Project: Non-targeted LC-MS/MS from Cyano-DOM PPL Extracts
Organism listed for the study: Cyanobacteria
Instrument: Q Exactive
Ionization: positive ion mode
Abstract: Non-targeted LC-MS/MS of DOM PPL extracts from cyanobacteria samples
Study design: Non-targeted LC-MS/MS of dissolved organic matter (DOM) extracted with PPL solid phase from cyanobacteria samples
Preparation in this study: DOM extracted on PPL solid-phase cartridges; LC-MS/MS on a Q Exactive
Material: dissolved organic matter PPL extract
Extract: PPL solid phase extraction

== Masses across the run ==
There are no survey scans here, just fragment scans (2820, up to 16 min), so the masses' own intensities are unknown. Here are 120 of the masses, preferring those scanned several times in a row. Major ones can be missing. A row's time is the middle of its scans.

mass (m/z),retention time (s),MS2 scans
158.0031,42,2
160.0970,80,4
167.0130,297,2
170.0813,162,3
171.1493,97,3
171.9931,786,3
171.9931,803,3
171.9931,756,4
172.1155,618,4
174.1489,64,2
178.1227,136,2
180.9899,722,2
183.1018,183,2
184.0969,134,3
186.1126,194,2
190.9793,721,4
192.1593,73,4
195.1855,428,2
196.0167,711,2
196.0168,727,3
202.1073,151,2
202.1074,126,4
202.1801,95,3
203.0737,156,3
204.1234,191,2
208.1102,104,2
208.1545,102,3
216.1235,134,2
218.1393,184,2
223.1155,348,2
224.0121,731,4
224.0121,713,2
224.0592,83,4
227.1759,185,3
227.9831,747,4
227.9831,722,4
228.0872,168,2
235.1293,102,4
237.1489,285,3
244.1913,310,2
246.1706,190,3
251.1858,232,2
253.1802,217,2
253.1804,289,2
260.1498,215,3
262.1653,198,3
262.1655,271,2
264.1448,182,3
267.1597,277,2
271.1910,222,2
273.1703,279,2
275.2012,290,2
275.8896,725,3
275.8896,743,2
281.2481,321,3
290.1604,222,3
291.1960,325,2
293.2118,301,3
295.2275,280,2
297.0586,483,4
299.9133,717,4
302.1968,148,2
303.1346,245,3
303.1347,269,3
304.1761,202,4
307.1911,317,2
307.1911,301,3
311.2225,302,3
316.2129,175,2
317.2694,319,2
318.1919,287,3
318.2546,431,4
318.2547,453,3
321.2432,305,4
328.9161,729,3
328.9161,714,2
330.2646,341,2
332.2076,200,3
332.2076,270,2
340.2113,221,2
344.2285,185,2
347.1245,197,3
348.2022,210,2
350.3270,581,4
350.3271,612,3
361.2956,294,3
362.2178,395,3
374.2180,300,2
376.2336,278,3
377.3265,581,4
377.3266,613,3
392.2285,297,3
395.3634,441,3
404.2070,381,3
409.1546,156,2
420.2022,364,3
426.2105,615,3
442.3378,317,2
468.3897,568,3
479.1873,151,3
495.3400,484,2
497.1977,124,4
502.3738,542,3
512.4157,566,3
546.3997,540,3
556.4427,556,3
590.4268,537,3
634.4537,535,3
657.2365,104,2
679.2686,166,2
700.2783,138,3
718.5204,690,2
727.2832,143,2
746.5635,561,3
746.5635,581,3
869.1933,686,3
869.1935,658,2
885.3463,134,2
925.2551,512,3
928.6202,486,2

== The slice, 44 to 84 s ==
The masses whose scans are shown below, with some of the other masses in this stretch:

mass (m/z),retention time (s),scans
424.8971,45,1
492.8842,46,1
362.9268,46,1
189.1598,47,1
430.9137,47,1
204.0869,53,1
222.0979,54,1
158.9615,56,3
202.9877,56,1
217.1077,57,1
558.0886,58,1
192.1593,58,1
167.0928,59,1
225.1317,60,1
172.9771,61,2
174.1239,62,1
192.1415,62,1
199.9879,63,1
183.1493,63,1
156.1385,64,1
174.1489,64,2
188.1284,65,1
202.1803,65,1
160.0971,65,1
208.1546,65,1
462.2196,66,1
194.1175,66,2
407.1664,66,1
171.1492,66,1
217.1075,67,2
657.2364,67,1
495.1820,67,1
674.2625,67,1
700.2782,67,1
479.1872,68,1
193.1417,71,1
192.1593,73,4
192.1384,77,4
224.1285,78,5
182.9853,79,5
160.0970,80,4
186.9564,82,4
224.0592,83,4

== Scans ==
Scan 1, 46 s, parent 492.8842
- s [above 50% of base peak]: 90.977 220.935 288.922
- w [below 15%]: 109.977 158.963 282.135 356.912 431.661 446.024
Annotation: Reads as inorganic or metal-containing ion. (p = 0.80)

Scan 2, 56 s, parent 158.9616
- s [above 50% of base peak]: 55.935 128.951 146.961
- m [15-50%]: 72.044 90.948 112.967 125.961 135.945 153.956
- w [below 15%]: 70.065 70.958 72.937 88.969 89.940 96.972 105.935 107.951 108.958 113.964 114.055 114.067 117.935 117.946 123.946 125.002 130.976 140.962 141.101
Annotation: Reads as salt cluster ion. (p = 0.80)

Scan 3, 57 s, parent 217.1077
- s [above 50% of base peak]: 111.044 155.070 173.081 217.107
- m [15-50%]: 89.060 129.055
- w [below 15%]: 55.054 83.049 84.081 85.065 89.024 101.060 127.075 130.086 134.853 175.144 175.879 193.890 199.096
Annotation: Tentatively Lactone G (AA-DEG), O=C1CCCCC(=O)OCCOCCO1 or a related isomer (C10H16O5, [M+H]+). (p = 0.61).
Structure candidates for C10H16O5 [M+H]+, most likely first:
  Lactone G (AA-DEG), O=C1CCCCC(=O)OCCOCCO1, p=0.31
  other, p=0.69
Peak assignments:
  217.107: C10H17O5+ (precursor)
  199.096: C10H15O4+
  173.081: C8H13O4+
  155.070: C8H11O3+
  129.055: C6H9O3+
  127.075: C7H11O2+
  111.044: C6H7O2+
  101.060: C5H9O2+
  89.060: C4H9O2+
  83.049: C5H7O+
  55.054: C4H7+

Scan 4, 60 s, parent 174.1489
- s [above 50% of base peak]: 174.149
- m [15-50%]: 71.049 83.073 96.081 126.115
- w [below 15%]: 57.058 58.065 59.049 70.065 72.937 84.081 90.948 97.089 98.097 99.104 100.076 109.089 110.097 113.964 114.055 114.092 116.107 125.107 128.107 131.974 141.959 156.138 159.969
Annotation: Likely formula C9H19NO2 ([M+H]+, ion C9H20NO2+). A better scan would help confirm this. (p = 0.72).
Structure candidates, most likely first:
  Triisopropanolamine, CC(O)CN(CC(C)O)CC(C)O as [M+H-H2O]+, p=0.19
  1-(2,6-dimethylmorpholin-4-yl)propan-2-ol, CC(O)CN1CC(C)OC(C)C1 as [M+H]+, p=0.06
  other, p=0.75
Peak assignments:
  174.149: C9H20NO2+ (precursor)
  156.138: C9H18NO+
  128.107: C7H14NO+
  116.107: C6H14NO+
  114.092: C6H12NO+
  110.097: C7H12N+
  100.076: C5H10NO+
  98.097: C6H12N+
  96.081: C6H10N+
  84.081: C5H10N+
  71.049: C4H7O+
  70.065: C4H8N+
  59.049: C3H7O+
  58.065: C3H8N+

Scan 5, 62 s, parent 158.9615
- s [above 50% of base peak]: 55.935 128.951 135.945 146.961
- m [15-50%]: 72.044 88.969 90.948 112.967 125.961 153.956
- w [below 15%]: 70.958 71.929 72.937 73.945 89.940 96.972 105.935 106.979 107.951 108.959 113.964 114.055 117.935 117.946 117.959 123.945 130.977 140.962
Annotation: Reads as salt cluster ion. (p = 0.80)

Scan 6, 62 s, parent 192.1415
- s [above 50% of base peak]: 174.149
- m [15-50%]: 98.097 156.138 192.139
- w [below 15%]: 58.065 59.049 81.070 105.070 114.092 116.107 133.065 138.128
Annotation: Fragments with one fitting formula: 116.107 C6H14NO+, 59.049 C3H7O+. Formula: undetermined. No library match.

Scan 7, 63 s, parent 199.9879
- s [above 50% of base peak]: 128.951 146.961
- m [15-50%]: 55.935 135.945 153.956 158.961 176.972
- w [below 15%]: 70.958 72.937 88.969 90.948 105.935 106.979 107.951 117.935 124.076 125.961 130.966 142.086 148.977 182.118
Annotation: Reads as inorganic or metal-containing ion. (p = 0.80)

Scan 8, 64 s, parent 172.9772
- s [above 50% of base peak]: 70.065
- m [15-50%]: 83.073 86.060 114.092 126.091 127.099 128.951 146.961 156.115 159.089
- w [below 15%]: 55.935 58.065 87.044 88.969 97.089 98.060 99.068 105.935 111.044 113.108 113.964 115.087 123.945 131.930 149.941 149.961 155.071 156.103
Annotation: Likely iron adduct ion: FeC4H7NO3+. A better scan would help confirm this. (p = 0.90)

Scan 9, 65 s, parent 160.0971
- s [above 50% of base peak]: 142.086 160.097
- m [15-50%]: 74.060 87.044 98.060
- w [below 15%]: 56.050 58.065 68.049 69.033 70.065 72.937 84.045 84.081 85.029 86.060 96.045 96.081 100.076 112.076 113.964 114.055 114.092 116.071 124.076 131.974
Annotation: Likely CC(NCCCC(=O)O)C(O)O or a close isomer (C7H15NO4, [M+H-H2O]+). (p = 0.78).
Structure candidates for C7H15NO4 [M+H-H2O]+, most likely first:
  CC(NCCCC(=O)O)C(O)O, p=0.32
  other, p=0.68
Peak assignments:
  160.097: C7H14NO3+ (precursor)
  142.086: C7H12NO2+
  124.076: C7H10NO+
  116.071: C5H10NO2+
  114.092: C6H12NO+
  112.076: C6H10NO+
  100.076: C5H10NO+
  98.060: C5H8NO+
  96.081: C6H10N+
  96.045: C5H6NO+
  87.044: C4H7O2+
  86.060: C4H8NO+
  84.045: C4H6NO+
  74.060: C3H8NO+
  70.065: C4H8N+
  69.033: C4H5O+
  68.049: C4H6N+
  58.065: C3H8N+

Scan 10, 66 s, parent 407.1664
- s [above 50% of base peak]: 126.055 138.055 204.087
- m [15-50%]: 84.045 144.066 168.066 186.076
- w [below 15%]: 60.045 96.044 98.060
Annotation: The ion is C16H27N2O10+. (p = 1.00). Likely class: Organooxygen compounds.
Peak assignments:
  204.087: C8H14NO5+
  186.076: C8H12NO4+
  168.066: C8H10NO3+
  144.066: C6H10NO3+
  138.055: C7H8NO2+
  126.055: C6H8NO2+
  98.060: C5H8NO+
  84.045: C4H6NO+

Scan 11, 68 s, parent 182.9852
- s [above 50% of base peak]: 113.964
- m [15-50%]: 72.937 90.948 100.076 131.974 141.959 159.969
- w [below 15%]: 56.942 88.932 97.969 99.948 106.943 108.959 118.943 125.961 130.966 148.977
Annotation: Reads as inorganic or metal-containing ion. (p = 0.80)

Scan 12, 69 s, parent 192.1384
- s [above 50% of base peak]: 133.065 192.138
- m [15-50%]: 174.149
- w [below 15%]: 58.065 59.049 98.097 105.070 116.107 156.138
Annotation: The ion is C12H18NO+. A better scan would help confirm this. (p = 0.97).
Structure candidates for C12H18NO [M]+, most likely first:
  (4-acetylphenyl)methyl-trimethylazanium, CC(=O)c1ccc(C[N+](C)(C)C)cc1, p=0.42
  trimethyl-(2-oxo-3-phenylpropyl)azanium, C[N+](C)(C)CC(=O)Cc1ccccc1, p=0.05
  trimethyl-(2-oxo-1-phenylpropyl)azanium, CC(=O)C(c1ccccc1)[N+](C)(C)C, p=0.05
  other, p=0.48
Peak assignments:
  192.138: C12H18NO+ (precursor)
  133.065: C9H9O+
  116.107: C6H14NO+
  105.070: C8H9+
  98.097: C6H12N+
  58.065: C3H8N+

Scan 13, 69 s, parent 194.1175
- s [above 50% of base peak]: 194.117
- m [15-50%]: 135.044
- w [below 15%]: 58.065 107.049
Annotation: Tentatively (4-carboxyphenyl)methyl-trimethylazanium, C[N+](C)(C)Cc1ccc(C(=O)O)cc1 or a related isomer (C11H16NO2, [M]+). (p = 0.52).
Structure candidates for C11H16NO2 [M]+, most likely first:
  (4-carboxyphenyl)methyl-trimethylazanium, C[N+](C)(C)Cc1ccc(C(=O)O)cc1, p=0.35
  (3-carboxyphenyl)methyl-trimethylazanium, C[N+](C)(C)Cc1cccc(C(=O)O)c1, p=0.06
  other, p=0.59
Peak assignments:
  194.117: C11H16NO2+ (precursor)
  135.044: C8H7O2+
  107.049: C7H7O+
  58.065: C3H8N+

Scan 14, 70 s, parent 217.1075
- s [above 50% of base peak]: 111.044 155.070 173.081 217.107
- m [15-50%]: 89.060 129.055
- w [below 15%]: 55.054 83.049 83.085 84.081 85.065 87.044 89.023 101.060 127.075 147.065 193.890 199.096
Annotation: Tentatively Lactone G (AA-DEG), O=C1CCCCC(=O)OCCOCCO1 or a related isomer (C10H16O5, [M+H]+). (p = 0.62).
Structure candidates for C10H16O5 [M+H]+, most likely first:
  Lactone G (AA-DEG), O=C1CCCCC(=O)OCCOCCO1, p=0.31
  other, p=0.69
Peak assignments:
  217.107: C10H17O5+ (precursor)
  199.096: C10H15O4+
  173.081: C8H13O4+
  155.070: C8H11O3+
  129.055: C6H9O3+
  127.075: C7H11O2+
  111.044: C6H7O2+
  101.060: C5H9O2+
  89.060: C4H9O2+
  83.049: C5H7O+
  55.054: C4H7+

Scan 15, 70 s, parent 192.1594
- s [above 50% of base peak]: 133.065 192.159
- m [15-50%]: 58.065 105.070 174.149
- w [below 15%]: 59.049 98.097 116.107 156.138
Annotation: The ion is C9H22NO3+.

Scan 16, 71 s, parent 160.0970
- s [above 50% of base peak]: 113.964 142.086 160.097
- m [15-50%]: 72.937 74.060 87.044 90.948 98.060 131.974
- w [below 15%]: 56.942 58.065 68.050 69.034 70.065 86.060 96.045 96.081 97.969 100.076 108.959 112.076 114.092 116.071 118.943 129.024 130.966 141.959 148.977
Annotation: The ion is C7H14NO3+. A better scan would help confirm this.

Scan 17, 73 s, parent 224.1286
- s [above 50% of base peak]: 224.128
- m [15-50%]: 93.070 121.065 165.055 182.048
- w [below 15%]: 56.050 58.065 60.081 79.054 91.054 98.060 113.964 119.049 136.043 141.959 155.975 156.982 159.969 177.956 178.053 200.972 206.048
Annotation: The ion is C12H18NO3+. A better scan would help confirm this. (p = 0.96).
Peak assignments:
  224.128: C12H18NO3+ (precursor)
  165.055: C9H9O3+
  121.065: C8H9O+
  119.049: C8H7O+
  98.060: C5H8NO+
  93.070: C7H9+
  91.054: C7H7+
  79.054: C6H7+
  60.081: C3H10N+
  58.065: C3H8N+
  56.050: C3H6N+

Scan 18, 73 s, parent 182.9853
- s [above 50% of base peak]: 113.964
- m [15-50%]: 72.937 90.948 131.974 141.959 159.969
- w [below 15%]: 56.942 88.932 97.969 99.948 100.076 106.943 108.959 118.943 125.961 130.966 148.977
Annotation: Reads as inorganic or metal-containing ion. (p = 0.80)

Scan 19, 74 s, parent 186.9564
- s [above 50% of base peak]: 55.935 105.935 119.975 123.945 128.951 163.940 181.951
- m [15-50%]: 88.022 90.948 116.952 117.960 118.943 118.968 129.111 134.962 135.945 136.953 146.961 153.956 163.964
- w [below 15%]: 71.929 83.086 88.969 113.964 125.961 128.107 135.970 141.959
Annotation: Reads as inorganic or metal-containing ion. (p = 0.80)

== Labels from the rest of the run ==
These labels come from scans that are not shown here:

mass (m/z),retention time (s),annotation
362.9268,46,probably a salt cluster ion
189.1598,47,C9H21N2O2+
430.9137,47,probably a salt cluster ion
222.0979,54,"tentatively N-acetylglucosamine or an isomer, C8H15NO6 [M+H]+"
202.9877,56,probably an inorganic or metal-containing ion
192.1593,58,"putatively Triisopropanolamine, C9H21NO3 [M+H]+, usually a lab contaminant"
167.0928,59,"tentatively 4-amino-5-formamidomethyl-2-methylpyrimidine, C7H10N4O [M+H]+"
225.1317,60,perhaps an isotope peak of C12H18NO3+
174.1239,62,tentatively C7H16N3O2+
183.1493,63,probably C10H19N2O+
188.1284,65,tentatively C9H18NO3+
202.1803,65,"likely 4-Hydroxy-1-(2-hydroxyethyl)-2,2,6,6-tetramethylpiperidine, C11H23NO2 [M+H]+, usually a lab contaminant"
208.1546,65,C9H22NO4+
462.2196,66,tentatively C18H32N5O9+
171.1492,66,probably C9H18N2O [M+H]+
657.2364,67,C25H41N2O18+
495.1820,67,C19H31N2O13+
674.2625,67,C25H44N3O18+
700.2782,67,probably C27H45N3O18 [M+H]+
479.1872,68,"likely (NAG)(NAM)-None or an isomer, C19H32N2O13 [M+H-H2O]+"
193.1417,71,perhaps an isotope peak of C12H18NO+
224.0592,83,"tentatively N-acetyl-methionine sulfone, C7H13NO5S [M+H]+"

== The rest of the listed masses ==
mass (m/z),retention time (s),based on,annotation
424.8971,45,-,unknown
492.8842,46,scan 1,probably an inorganic or metal-containing ion
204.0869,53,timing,probably [M+H-H2O]+ of the molecule that gives 222.0979 (tentatively N-acetylglucosamine or an isomer)
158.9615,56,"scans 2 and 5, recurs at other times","probably a salt cluster ion (perhaps background, or a peak's tail)"
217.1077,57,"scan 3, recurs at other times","tentatively Lactone G (AA-DEG) or an isomer, C10H16O5 [M+H]+, usually a lab contaminant (perhaps background, or a peak's tail)"
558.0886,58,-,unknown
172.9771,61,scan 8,probably an iron adduct ion
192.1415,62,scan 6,unknown
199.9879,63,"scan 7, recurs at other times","probably an inorganic or metal-containing ion (perhaps background, or a peak's tail)"
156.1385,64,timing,probably [M+H-H2O]+ of the molecule that gives 174.1489 (C9H19NO2)
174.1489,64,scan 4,probably C9H19NO2 [M+H]+
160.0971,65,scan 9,"likely CC(NCCCC(=O)O)C(O)O or an isomer, C7H15NO4 [M+H-H2O]+"
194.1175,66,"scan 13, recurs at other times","tentatively (4-carboxyphenyl)methyl-trimethylazanium or an isomer, C11H16NO2 [M]+, usually a lab contaminant (perhaps background, or a peak's tail)"
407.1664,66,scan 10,C16H27N2O10+
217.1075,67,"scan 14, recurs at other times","tentatively Lactone G (AA-DEG) or an isomer, C10H16O5 [M+H]+, usually a lab contaminant (perhaps background, or a peak's tail)"
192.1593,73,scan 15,probably C9H22NO3+
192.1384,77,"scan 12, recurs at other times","probably C12H18NO+ (perhaps background, or a peak's tail)"
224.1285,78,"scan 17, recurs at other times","probably C12H18NO3+ (perhaps background, or a peak's tail)"
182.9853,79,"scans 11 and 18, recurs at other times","probably an inorganic or metal-containing ion (perhaps background, or a peak's tail)"
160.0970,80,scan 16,probably C7H14NO3+
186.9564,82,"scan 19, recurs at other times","probably an inorganic or metal-containing ion (perhaps background, or a peak's tail)"

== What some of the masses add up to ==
- At 54 s, 2 masses probably come from one molecule, tentatively N-acetylglucosamine or an isomer (C8H15NO6): 222.0979 [M+H]+ and 204.0869 [M+H-H2O]+.
- At 64 s, 2 masses probably come from one molecule, C9H19NO2: 174.1489 [M+H]+ and 156.1385 [M+H-H2O]+.